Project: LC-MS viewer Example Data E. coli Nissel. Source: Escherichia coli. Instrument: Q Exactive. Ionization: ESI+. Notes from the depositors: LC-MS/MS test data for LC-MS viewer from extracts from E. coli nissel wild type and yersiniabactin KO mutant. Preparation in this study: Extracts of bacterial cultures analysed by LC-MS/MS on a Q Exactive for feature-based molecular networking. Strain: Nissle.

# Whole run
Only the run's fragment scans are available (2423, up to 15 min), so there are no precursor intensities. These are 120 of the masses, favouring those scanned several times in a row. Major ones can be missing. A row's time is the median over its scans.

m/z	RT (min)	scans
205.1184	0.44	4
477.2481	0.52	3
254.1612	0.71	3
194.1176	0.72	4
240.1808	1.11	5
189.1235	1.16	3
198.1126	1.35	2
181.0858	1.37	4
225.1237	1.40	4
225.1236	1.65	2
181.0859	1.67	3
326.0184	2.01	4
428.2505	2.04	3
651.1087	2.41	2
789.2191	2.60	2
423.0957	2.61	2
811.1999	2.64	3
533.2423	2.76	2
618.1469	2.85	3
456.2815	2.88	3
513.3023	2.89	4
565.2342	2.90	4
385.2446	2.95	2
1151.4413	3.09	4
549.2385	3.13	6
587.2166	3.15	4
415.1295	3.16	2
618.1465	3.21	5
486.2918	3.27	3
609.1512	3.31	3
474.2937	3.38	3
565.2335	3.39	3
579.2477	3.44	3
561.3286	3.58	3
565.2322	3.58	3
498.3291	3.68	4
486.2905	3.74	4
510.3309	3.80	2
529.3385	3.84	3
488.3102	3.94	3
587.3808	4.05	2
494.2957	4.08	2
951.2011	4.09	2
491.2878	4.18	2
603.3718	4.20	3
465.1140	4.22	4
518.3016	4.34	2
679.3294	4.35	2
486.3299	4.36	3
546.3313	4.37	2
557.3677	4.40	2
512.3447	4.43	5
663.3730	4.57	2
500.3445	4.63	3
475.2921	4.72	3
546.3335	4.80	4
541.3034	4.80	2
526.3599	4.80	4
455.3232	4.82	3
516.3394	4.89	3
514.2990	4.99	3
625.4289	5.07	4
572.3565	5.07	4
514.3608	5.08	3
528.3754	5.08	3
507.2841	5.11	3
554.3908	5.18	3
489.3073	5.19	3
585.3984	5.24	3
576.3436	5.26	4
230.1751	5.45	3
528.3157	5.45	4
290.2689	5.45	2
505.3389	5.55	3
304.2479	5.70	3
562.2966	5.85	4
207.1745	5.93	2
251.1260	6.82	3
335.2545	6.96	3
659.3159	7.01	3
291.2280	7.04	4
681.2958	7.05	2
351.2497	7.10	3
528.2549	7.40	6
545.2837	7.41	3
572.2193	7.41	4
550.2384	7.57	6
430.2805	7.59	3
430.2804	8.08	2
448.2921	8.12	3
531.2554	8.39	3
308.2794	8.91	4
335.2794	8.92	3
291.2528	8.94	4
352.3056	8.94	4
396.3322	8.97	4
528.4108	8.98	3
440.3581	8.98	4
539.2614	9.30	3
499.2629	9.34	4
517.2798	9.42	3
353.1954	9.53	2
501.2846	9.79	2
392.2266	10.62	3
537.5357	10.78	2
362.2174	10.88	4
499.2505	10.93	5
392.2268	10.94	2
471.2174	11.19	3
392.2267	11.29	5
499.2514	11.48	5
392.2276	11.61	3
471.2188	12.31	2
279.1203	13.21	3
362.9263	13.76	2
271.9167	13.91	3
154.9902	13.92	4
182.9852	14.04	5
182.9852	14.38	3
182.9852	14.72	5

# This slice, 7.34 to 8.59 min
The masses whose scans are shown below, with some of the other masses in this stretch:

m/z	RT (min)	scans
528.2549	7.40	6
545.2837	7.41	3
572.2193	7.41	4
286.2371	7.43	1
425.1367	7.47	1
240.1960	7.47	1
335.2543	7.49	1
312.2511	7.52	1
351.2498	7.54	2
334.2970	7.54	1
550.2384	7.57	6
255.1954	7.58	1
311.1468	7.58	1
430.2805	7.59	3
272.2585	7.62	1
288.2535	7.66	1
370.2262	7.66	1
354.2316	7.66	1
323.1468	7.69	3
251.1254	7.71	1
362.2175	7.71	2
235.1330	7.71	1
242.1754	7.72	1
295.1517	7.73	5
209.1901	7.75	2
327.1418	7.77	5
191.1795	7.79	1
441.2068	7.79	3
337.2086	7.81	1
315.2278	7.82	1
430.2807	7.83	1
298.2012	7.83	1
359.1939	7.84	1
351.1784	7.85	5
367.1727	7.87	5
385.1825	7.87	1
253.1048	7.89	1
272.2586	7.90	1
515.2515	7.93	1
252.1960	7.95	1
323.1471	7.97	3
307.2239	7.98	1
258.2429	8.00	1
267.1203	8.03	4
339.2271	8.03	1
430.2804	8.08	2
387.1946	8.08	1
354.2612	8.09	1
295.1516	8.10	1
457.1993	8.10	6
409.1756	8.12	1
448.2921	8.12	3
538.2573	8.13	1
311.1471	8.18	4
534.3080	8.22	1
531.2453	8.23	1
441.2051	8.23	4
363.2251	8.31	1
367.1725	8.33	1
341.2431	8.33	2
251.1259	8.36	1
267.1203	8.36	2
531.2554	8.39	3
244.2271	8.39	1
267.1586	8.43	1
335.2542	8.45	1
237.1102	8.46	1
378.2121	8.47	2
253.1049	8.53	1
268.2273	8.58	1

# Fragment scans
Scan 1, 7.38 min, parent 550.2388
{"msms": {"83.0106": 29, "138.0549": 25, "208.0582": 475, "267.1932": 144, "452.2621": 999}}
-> C22H42NNaO11P+; most likely C22H42NO11P as [M+Na]+. No structure assigned. Another ion of the same compound would help confirm this.
Annotated peaks: 452.2621: C22H39NNaO7+ (loss of H3PO4); 267.1932: C14H28NaO3+; 208.0582: C8H11NNaO4+

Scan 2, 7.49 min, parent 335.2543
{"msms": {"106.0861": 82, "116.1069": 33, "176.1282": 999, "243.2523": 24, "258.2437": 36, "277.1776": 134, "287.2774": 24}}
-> Small ions: 106.0861 C4H12NO2+. Tentative formulas, best first: C16H35N2O5+, score 0.17.

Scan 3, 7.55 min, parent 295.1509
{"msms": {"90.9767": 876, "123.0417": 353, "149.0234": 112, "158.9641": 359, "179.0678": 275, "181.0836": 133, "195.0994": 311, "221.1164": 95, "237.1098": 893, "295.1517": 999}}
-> Ion formula probably C14H24NaO5+.
Annotated peaks: 295.1517: C14H24NaO5+ precursor; 237.1098: C11H18NaO4+ (loss of C3H6O); 221.1164: C13H17O3+; 195.0994: C9H16NaO3+; 181.0836: C8H14NaO3+; 179.0678: C8H12NaO3+; 123.0417: C5H8NaO2+

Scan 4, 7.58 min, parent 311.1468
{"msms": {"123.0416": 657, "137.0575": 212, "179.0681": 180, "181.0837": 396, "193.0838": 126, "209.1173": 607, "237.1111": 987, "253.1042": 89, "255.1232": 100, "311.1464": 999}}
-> Ion formula probably C14H24NaO6+.
Annotated peaks: 311.1464: C14H24NaO6+ precursor; 255.1232: C13H19O5+; 253.1042: C11H18NaO5+ (loss of C3H6O); 209.1173: C12H17O3+; 193.0838: C9H14NaO3+; 181.0837: C8H14NaO3+; 179.0681: C8H12NaO3+; 137.0575: C6H10NaO2+; 123.0416: C5H8NaO2+

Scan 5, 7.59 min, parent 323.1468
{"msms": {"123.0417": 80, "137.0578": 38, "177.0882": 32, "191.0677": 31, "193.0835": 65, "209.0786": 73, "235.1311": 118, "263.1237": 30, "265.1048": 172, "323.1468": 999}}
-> C15H24NaO6+; most likely C15H24O6 as [M+Na]+. No structure assigned.
Annotated peaks: 323.1468: C15H24NaO6+ precursor; 265.1048: C12H18NaO5+ (loss of C3H6O); 235.1311: C12H20NaO3+ (loss of C3H4O3); 209.0786: C9H14NaO4+; 193.0835: C9H14NaO3+; 191.0677: C9H12NaO3+; 177.0882: C9H14NaO2+; 137.0578: C6H10NaO2+; 123.0417: C5H8NaO2+

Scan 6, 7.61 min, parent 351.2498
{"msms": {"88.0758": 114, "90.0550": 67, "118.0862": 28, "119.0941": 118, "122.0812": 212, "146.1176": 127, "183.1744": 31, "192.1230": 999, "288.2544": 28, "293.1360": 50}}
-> Ion formula probably C16H35N2O6+.
Annotated peaks: 192.1230: C8H18NO4+; 146.1176: C7H16NO2+; 122.0812: C4H12NO3+; 90.0550: C3H8NO2+; 88.0758: C4H10NO+

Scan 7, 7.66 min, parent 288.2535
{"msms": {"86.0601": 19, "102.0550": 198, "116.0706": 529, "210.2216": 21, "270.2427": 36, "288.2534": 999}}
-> [M+H]+ of C16H33NO3; a weak lead is 2-(dodecylamino)-3-hydroxybutanoic acid, CCCCCCCCCCCCNC(C(=O)O)C(C)O or something close to it.
Annotated peaks: 288.2534: C16H34NO3+ precursor; 270.2427: C16H32NO2+ (loss of H2O); 116.0706: C5H10NO2+; 102.0550: C4H8NO2+

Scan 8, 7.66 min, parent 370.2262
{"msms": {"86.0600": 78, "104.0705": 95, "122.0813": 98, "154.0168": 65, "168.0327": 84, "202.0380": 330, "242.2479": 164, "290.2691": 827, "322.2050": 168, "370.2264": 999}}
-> C16H36NO6S+; most likely C16H35NO6S as [M+H]+. No structure assigned. Likely class: Organic sulfuric acids and derivatives.
Structure candidates for C16H35NO6S [M+H]+, most likely first: CCCCCCCCCCCC[N+]([O-])(CCO)CCOS(=O)(=O)O (in silico), p=0.22; none of these, p=0.78
Annotated peaks: 370.2264: C16H36NO6S+ precursor; 322.2050: C15H32NO4S+ (loss of CH4O2); 290.2691: C16H36NO3+ (loss of SO3); 242.2479: C15H32NO+; 202.0380: C4H12NO6S+; 168.0327: C4H10NO4S+; 154.0168: C3H8NO4S+; 122.0813: C4H12NO3+; 104.0705: C4H10NO2+; 86.0600: C4H8NO+

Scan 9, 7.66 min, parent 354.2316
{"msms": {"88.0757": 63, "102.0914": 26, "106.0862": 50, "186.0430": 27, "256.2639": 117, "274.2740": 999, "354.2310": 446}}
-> C16H36NO5S+; most likely C16H35NO5S as [M+H]+. No structure assigned. Likely class: Organic sulfuric acids and derivatives.
Structure candidates for C16H35NO5S [M+H]+, most likely first: CCCCCCCCCCCCN(CCO)CCOS(=O)(=O)O (in silico), p=0.14; none of these, p=0.86
Annotated peaks: 354.2310: C16H36NO5S+ precursor; 274.2740: C16H36NO2+ (loss of SO3); 256.2639: C16H34NO+ (loss of H2O4S); 106.0862: C4H12NO2+; 88.0757: C4H10NO+

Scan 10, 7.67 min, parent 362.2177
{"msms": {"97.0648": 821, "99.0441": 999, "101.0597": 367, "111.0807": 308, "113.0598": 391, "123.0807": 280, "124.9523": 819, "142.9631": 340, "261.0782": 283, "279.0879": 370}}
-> Ion formula probably C17H32NO7+.
Structure candidates for C17H28O7 [M+NH4]+, most likely first: Monic acid A, CC(=CC(=O)O)CC1OCC(CC2OC2C(C)C(C)O)C(O)C1O, p=0.20; [6-oxo-6-(2-prop-2-enoyloxyethoxy)hexyl] 6-hydroxyhexanoate, C=CC(=O)OCCOC(=O)CCCCCOC(=O)CCCCCO, p=0.10; none of these, p=0.70
Annotated peaks: 123.0807: C8H11O+; 113.0598: C6H9O2+; 111.0807: C7H11O+; 101.0597: C5H9O2+; 99.0441: C5H7O2+; 97.0648: C6H9O+

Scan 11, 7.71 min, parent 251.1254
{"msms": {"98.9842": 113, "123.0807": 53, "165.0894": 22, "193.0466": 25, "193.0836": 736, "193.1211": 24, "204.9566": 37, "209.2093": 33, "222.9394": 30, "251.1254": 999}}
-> C12H20NaO4+; most likely C12H20O4 as [M+Na]+. No structure assigned.
Annotated peaks: 251.1254: C12H20NaO4+ precursor; 193.0836: C9H14NaO3+ (loss of C3H6O); 123.0807: C8H11O+

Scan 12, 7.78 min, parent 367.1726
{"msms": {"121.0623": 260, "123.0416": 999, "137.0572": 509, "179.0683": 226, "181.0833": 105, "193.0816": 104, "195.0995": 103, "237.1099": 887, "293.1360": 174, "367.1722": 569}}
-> C17H28NaO7+; most likely C17H28O7 as [M+Na]+. No structure assigned.
Annotated peaks: 367.1722: C17H28NaO7+ precursor; 293.1360: C14H22NaO5+ (loss of C3H6O2); 237.1099: C11H18NaO4+; 195.0995: C9H16NaO3+; 181.0833: C8H14NaO3+; 179.0683: C8H12NaO3+; 137.0572: C6H10NaO2+; 123.0416: C5H8NaO2+; 121.0623: C6H10NaO+

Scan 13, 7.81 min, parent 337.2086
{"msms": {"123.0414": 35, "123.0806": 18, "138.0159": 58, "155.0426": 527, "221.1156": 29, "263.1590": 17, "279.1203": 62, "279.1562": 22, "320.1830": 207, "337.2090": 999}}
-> Likely Asn-C12:0, CCCCCCCCCCCC(=O)NC(CC(N)=O)C(=O)O or a close isomer (C16H30N2O4, [M+Na]+). Likely class: Carboxylic acids and derivatives.
Structure candidates for C16H30N2O4 [M+Na]+, most likely first: Asn-C12:0, CCCCCCCCCCCC(=O)NC(CC(N)=O)C(=O)O, p=0.16; none of these, p=0.84
Annotated peaks: 337.2090: C16H30N2NaO4+ precursor; 320.1830: C16H27NNaO4+ (loss of NH3); 279.1562: C14H24NaO4+ (loss of C2H6N2); 221.1156: C11H18NaO3+; 155.0426: C4H8N2NaO3+; 138.0159: C4H5NNaO3+; 123.0414: C5H8NaO2+

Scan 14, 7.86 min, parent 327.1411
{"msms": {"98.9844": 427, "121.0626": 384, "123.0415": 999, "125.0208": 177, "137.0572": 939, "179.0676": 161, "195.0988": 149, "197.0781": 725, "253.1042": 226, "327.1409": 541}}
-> C14H24NaO7+; most likely C14H24O7 as [M+Na]+. No structure assigned.
Annotated peaks: 327.1409: C14H24NaO7+ precursor; 253.1042: C11H18NaO5+ (loss of C3H6O2); 197.0781: C8H14NaO4+; 195.0988: C9H16NaO3+; 179.0676: C8H12NaO3+; 137.0572: C6H10NaO2+; 125.0208: C4H6NaO3+; 123.0415: C5H8NaO2+; 121.0626: C6H10NaO+

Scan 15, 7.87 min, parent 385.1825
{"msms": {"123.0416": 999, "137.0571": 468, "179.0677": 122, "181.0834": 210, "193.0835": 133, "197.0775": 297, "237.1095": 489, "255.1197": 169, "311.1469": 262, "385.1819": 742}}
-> Ion formula probably C17H30NaO8+.
Annotated peaks: 385.1819: C17H30NaO8+ precursor; 311.1469: C14H24NaO6+ (loss of C3H6O2); 255.1197: C11H20NaO5+; 237.1095: C11H18NaO4+; 193.0835: C9H14NaO3+; 181.0834: C8H14NaO3+; 179.0677: C8H12NaO3+; 137.0571: C6H10NaO2+; 123.0416: C5H8NaO2+

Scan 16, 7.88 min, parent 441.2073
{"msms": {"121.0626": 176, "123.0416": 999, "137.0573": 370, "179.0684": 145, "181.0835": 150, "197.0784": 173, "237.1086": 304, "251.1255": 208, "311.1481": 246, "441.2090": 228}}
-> Probably not a sample metabolite as such: magnesium adduct ion, MgC17H34N2O8Na+.

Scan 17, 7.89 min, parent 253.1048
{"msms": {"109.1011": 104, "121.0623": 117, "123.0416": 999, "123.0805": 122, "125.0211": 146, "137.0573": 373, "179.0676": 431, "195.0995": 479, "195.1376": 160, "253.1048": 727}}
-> C11H18NaO5+; most likely C11H18O5 as [M+Na]+. No structure assigned.
Annotated peaks: 253.1048: C11H18NaO5+ precursor; 195.0995: C9H16NaO3+ (loss of C2H2O2); 179.0676: C8H12NaO3+ (loss of C3H6O2); 137.0573: C6H10NaO2+; 125.0211: C4H6NaO3+; 123.0805: C8H11O+; 123.0416: C5H8NaO2+; 121.0623: C6H10NaO+; 109.1011: C8H13+

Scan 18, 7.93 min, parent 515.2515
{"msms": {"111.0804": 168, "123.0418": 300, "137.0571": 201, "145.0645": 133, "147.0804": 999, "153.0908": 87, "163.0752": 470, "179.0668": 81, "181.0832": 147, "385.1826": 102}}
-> Small ions: 111.0804 C7H11O+. Tentative formulas, best first: C29H34F3N2O3+, score 0.27.

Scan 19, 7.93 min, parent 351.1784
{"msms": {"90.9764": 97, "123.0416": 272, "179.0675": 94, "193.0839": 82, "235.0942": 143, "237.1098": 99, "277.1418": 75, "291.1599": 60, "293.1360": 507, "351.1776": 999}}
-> C17H28NaO6+; most likely C17H28O6 as [M+Na]+. No structure assigned.
Annotated peaks: 351.1776: C17H28NaO6+ precursor; 293.1360: C14H22NaO5+ (loss of C3H6O); 291.1599: C17H23O4+; 277.1418: C14H22NaO4+ (loss of C3H6O2); 237.1098: C11H18NaO4+; 235.0942: C11H16NaO4+; 193.0839: C9H14NaO3+; 179.0675: C8H12NaO3+; 123.0416: C5H8NaO2+

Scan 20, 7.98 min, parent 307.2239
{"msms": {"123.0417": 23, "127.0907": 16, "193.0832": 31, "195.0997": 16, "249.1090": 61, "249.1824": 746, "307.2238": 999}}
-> Ion formula probably C17H32NaO3+.
Annotated peaks: 307.2238: C17H32NaO3+ precursor; 249.1824: C14H26NaO2+ (loss of C3H6O); 193.0832: C9H14NaO3+

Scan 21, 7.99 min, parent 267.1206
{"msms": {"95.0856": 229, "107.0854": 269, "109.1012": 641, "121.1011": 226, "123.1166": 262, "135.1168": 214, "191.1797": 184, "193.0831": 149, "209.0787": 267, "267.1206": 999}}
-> Ion formula probably C12H20NaO5+. A better scan would help confirm this.
Annotated peaks: 267.1206: C12H20NaO5+ precursor; 209.0787: C9H14NaO4+ (loss of C3H6O); 193.0831: C9H14NaO3+ (loss of C3H6O2); 135.1168: C10H15+; 123.1166: C9H15+; 121.1011: C9H13+; 109.1012: C8H13+; 107.0854: C8H11+; 95.0856: C7H11+

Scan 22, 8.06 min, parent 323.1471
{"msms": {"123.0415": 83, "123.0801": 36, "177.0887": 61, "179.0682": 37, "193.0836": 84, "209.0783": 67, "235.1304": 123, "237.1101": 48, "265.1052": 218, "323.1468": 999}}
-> C15H24NaO6+; most likely C15H24O6 as [M+Na]+. No structure assigned.
Annotated peaks: 323.1468: C15H24NaO6+ precursor; 265.1052: C12H18NaO5+ (loss of C3H6O); 237.1101: C11H18NaO4+ (loss of C4H6O2); 235.1304: C12H20NaO3+ (loss of C3H4O3); 209.0783: C9H14NaO4+; 193.0836: C9H14NaO3+; 179.0682: C8H12NaO3+; 177.0887: C9H14NaO2+; 123.0801: C8H11O+; 123.0415: C5H8NaO2+

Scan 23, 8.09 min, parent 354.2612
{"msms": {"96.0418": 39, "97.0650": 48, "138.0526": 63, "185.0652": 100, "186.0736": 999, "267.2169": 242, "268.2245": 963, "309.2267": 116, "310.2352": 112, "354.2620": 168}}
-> Tentative formulas, best first: C18H37NNaO4+, score 0.09.

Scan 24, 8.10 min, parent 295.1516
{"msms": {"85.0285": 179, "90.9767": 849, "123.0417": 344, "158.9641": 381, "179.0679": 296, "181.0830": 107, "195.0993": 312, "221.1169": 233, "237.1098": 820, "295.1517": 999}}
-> Ion formula probably C14H24NaO5+.
Annotated peaks: 295.1517: C14H24NaO5+ precursor; 237.1098: C11H18NaO4+ (loss of C3H6O); 221.1169: C13H17O3+; 195.0993: C9H16NaO3+; 181.0830: C8H14NaO3+; 179.0679: C8H12NaO3+; 123.0417: C5H8NaO2+; 85.0285: C4H5O2+

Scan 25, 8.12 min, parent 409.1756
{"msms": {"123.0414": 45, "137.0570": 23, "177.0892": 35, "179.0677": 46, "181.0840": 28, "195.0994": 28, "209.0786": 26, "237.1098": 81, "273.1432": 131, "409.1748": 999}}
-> Ion formula probably C21H26N2NaO5+. Another ion of the same compound would help confirm this.
Annotated peaks: 409.1748: C21H26N2NaO5+ precursor; 237.1098: C11H18NaO4+; 209.0786: C9H14NaO4+; 195.0994: C9H16NaO3+; 181.0840: C8H14NaO3+; 179.0677: C8H12NaO3+; 177.0892: C9H14NaO2+; 137.0570: C6H10NaO2+; 123.0414: C5H8NaO2+

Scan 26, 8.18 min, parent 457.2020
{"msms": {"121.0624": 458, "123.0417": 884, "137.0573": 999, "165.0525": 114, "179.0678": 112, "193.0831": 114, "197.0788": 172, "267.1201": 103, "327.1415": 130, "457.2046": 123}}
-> C20H34NaO10+; most likely C20H34O10 as [M+Na]+. No structure assigned.
Annotated peaks: 457.2046: C20H34NaO10+ precursor; 327.1415: C14H24NaO7+; 267.1201: C12H20NaO5+; 197.0788: C8H14NaO4+; 193.0831: C9H14NaO3+; 179.0678: C8H12NaO3+; 165.0525: C7H10NaO3+; 137.0573: C6H10NaO2+; 123.0417: C5H8NaO2+; 121.0624: C6H10NaO+

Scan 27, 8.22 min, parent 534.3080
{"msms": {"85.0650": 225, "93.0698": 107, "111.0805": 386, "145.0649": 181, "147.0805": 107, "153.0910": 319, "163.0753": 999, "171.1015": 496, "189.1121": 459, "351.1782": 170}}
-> Ion formula probably C29H44NO8+. The call may need more than this one scan.
Annotated peaks: 189.1121: C9H17O4+; 171.1015: C9H15O3+; 163.0753: C10H11O2+; 153.0910: C9H13O2+; 147.0805: C10H11O+; 145.0649: C10H9O+; 111.0805: C7H11O+; 93.0698: C7H9+; 85.0650: C5H9O+

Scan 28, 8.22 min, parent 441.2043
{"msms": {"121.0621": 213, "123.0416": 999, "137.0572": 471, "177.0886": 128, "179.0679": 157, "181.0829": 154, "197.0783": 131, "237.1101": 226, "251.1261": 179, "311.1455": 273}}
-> Probably not a sample metabolite as such: magnesium adduct ion, MgC17H34N2O8Na+.

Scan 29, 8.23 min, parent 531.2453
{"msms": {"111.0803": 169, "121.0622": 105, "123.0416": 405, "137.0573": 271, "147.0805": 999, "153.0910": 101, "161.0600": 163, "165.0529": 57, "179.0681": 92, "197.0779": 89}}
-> Small ions: 111.0803 C7H11O+.

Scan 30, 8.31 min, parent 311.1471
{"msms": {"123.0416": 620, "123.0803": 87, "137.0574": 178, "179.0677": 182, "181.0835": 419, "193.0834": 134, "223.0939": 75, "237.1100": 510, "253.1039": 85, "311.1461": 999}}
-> C14H24NaO6+; most likely C14H24O6 as [M+Na]+. No structure assigned.
Annotated peaks: 311.1461: C14H24NaO6+ precursor; 253.1039: C11H18NaO5+ (loss of C3H6O); 237.1100: C11H18NaO4+ (loss of C3H6O2); 223.0939: C10H16NaO4+ (loss of C4H8O2); 193.0834: C9H14NaO3+; 181.0835: C8H14NaO3+; 179.0677: C8H12NaO3+; 137.0574: C6H10NaO2+; 123.0803: C8H11O+; 123.0416: C5H8NaO2+

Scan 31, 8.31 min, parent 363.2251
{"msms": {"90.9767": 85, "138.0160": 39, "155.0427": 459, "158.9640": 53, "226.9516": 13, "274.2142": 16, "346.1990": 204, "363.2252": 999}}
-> C18H32N2NaO4+; most likely C18H32N2O4 as [M+Na]+. No structure assigned. Likely class: Carboxylic acids and derivatives. Another ion of the same compound would help confirm this.
Annotated peaks: 363.2252: C18H32N2NaO4+ precursor; 346.1990: C18H29NNaO4+ (loss of NH3); 155.0427: C4H8N2NaO3+; 138.0160: C4H5NNaO3+

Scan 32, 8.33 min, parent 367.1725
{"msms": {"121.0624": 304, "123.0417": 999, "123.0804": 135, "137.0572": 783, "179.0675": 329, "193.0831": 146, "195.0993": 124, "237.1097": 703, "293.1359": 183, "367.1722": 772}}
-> C17H28NaO7+; most likely C17H28O7 as [M+Na]+. No structure assigned.
Annotated peaks: 367.1722: C17H28NaO7+ precursor; 293.1359: C14H22NaO5+ (loss of C3H6O2); 237.1097: C11H18NaO4+; 195.0993: C9H16NaO3+; 193.0831: C9H14NaO3+; 179.0675: C8H12NaO3+; 137.0572: C6H10NaO2+; 123.0804: C8H11O+; 123.0417: C5H8NaO2+; 121.0624: C6H10NaO+

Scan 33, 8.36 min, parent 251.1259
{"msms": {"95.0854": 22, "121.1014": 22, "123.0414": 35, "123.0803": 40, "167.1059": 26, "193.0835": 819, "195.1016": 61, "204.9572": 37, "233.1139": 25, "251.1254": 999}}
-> C12H20NaO4+; most likely C12H20O4 as [M+Na]+. No structure assigned.
Annotated peaks: 251.1254: C12H20NaO4+ precursor; 195.1016: C11H15O3+; 193.0835: C9H14NaO3+ (loss of C3H6O); 123.0803: C8H11O+; 123.0414: C5H8NaO2+

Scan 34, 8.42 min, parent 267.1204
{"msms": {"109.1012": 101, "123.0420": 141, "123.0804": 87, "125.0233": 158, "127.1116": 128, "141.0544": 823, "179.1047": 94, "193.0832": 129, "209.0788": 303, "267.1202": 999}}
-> C12H20NaO5+; most likely C12H20O5 as [M+Na]+. No structure assigned. A better scan would help confirm this.
Annotated peaks: 267.1202: C12H20NaO5+ precursor; 209.0788: C9H14NaO4+ (loss of C3H6O); 193.0832: C9H14NaO3+ (loss of C3H6O2); 179.1047: C9H16NaO2+ (loss of C3H4O3); 141.0544: C7H9O3+; 127.1116: C8H15O+; 125.0233: C6H5O3+; 123.0804: C8H11O+; 123.0420: C5H8NaO2+; 109.1012: C8H13+

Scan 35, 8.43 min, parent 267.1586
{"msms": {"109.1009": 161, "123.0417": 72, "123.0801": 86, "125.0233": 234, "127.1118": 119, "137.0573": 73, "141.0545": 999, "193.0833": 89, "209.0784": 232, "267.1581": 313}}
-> C15H23O4+; most likely C15H22O4 as [M+H]+. No structure assigned.
Annotated peaks: 267.1581: C15H23O4+ precursor; 141.0545: C7H9O3+; 127.1118: C8H15O+; 125.0233: C6H5O3+; 123.0801: C8H11O+; 109.1009: C8H13+

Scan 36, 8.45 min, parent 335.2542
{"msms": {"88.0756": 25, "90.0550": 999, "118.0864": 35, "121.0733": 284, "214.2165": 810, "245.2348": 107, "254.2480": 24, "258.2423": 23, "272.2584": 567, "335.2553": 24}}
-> Small ions: 90.0550 C3H8NO2+. Tentative formulas, best first: C16H35N2O5+, score 0.35.

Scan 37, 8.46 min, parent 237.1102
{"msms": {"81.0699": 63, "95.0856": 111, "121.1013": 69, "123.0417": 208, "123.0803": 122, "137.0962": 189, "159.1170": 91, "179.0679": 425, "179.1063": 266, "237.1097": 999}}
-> C11H18NaO4+; most likely C11H18O4 as [M+Na]+. No structure assigned.
Annotated peaks: 237.1097: C11H18NaO4+ precursor; 179.1063: C11H15O2+; 179.0679: C8H12NaO3+ (loss of C3H6O); 137.0962: C9H13O+; 123.0803: C8H11O+; 123.0417: C5H8NaO2+; 121.1013: C9H13+; 95.0856: C7H11+; 81.0699: C6H9+

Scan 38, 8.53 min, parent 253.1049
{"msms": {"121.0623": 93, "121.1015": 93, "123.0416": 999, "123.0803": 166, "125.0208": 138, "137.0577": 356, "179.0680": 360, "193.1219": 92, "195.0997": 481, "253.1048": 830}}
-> C11H18NaO5+; most likely C11H18O5 as [M+Na]+. No structure assigned.
Annotated peaks: 253.1048: C11H18NaO5+ precursor; 195.0997: C9H16NaO3+ (loss of C2H2O2); 179.0680: C8H12NaO3+ (loss of C3H6O2); 137.0577: C6H10NaO2+; 125.0208: C4H6NaO3+; 123.0803: C8H11O+; 123.0416: C5H8NaO2+; 121.1015: C9H13+; 121.0623: C6H10NaO+

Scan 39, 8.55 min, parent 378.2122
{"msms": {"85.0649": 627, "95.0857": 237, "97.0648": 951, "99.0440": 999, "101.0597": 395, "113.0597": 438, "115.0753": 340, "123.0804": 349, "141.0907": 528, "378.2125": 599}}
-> Composition C17H32NO8+; not identified further. A better scan would help confirm this.
Structure candidates for C17H28O8 [M+NH4]+, most likely first: C(OCC(COCC1CO1)(COCC1CO1)COCC1CO1)C1CO1, p=0.20; none of these, p=0.80
Annotated peaks: 378.2125: C17H32NO8+ precursor; 141.0907: C8H13O2+; 123.0804: C8H11O+; 115.0753: C6H11O2+; 113.0597: C6H9O2+; 101.0597: C5H9O2+; 99.0440: C5H7O2+; 97.0648: C6H9O+; 95.0857: C7H11+; 85.0649: C5H9O+

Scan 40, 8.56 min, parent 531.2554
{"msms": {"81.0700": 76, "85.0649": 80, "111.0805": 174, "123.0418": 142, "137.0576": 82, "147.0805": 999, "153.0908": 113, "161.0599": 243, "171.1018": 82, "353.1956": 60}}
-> Small ions: 171.1018 C9H15O3+, 111.0805 C7H11O+, 85.0649 C5H9O+, 81.0700 C6H9+. Tentative formulas, best first: C27H40NaO9+, score 0.12.

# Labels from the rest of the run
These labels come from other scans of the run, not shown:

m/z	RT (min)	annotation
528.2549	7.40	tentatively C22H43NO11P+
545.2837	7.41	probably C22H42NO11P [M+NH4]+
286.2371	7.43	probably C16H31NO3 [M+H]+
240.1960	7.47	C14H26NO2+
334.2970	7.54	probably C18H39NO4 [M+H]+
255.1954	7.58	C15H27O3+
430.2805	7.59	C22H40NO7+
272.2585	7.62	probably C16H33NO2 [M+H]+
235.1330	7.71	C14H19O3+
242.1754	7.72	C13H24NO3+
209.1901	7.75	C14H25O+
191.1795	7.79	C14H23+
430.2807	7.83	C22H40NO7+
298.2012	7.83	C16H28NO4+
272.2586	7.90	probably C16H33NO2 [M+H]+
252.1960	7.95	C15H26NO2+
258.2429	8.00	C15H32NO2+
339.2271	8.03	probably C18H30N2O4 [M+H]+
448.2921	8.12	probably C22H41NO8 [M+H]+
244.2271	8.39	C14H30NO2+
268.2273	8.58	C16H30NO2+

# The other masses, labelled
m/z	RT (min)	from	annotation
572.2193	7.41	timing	probably [M+2Na-H]+ of the molecule that gives 545.2837 (C22H42NO11P)
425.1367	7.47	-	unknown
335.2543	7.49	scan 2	unknown
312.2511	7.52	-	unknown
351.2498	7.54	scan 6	tentatively C16H35N2O6+
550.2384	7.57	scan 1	probably C22H42NO11P [M+Na]+
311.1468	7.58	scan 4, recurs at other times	tentatively C14H24NaO6+ (perhaps background, or a peak's tail)
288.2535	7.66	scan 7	tentatively 2-(dodecylamino)-3-hydroxybutanoic acid or an isomer, C16H33NO3 [M+H]+
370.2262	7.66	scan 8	probably C16H35NO6S [M+H]+
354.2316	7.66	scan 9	probably C16H35NO5S [M+H]+
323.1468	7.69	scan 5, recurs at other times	probably C15H24O6 [M+Na]+ (perhaps background, or a peak's tail)
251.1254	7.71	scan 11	probably C12H20O4 [M+Na]+
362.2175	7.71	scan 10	tentatively C17H32NO7+
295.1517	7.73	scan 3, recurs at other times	tentatively C14H24NaO5+ (perhaps background, or a peak's tail)
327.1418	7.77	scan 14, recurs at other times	probably C14H24O7 [M+Na]+ (perhaps background, or a peak's tail)
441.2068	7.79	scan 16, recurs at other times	probably a magnesium adduct ion (perhaps background, or a peak's tail)
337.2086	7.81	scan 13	likely Asn-C12:0 or an isomer, C16H30N2O4 [M+Na]+
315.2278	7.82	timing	probably [M+H]+ of the molecule that gives 337.2086 (likely Asn-C12:0 or an isomer)
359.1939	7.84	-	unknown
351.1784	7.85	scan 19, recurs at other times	probably C17H28O6 [M+Na]+ (perhaps background, or a peak's tail)
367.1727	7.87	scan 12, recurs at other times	probably C17H28O7 [M+Na]+ (perhaps background, or a peak's tail)
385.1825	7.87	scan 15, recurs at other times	tentatively C17H30NaO8+ (perhaps background, or a peak's tail)
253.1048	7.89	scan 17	probably C11H18O5 [M+Na]+
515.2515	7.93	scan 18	unknown
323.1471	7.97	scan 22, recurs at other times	probably C15H24O6 [M+Na]+ (perhaps background, or a peak's tail)
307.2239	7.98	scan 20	tentatively C17H32NaO3+
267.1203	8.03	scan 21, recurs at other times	tentatively C12H20NaO5+ (perhaps background, or a peak's tail)
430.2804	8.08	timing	probably [M+H-H2O]+ of the molecule that gives 448.2921 (C22H41NO8)
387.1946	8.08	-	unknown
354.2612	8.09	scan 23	unknown
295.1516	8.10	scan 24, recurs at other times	tentatively C14H24NaO5+ (perhaps background, or a peak's tail)
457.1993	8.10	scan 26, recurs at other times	probably C20H34O10 [M+Na]+ (perhaps background, or a peak's tail)
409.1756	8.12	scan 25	tentatively C21H26N2NaO5+
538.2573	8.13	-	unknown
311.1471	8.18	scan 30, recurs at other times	probably C14H24O6 [M+Na]+ (perhaps background, or a peak's tail)
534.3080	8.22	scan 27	tentatively C29H44NO8+
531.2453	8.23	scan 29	unknown
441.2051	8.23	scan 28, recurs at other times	probably a magnesium adduct ion (perhaps background, or a peak's tail)
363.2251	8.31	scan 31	probably C18H32N2O4 [M+Na]+
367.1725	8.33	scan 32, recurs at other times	probably C17H28O7 [M+Na]+ (perhaps background, or a peak's tail)
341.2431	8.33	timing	probably [M+H]+ of the molecule that gives 363.2251 (C18H32N2O4)
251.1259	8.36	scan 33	probably C12H20O4 [M+Na]+
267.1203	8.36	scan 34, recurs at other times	probably C12H20O5 [M+Na]+ (perhaps background, or a peak's tail)
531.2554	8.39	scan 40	unknown
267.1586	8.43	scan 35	probably C15H22O4 [M+H]+
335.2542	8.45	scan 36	unknown
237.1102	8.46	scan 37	probably C11H18O4 [M+Na]+
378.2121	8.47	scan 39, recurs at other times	probably C17H32NO8+ (perhaps background, or a peak's tail)
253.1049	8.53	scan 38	probably C11H18O5 [M+Na]+

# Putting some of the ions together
- At 7.41 min, 2 masses probably come from one molecule, C22H42NO11P: 545.2837 [M+NH4]+ and 572.2193 [M+2Na-H]+.
- At 7.81 min, 2 masses probably come from one molecule, likely Asn-C12:0 or an isomer (C16H30N2O4): 337.2086 [M+Na]+ and 315.2278 [M+H]+.
- At 8.12 min, 2 masses probably come from one molecule, C22H41NO8: 448.2921 [M+H]+ and 430.2804 [M+H-H2O]+.
- At 8.31 min, 2 masses probably come from one molecule, C18H32N2O4: 363.2251 [M+Na]+ and 341.2431 [M+H]+.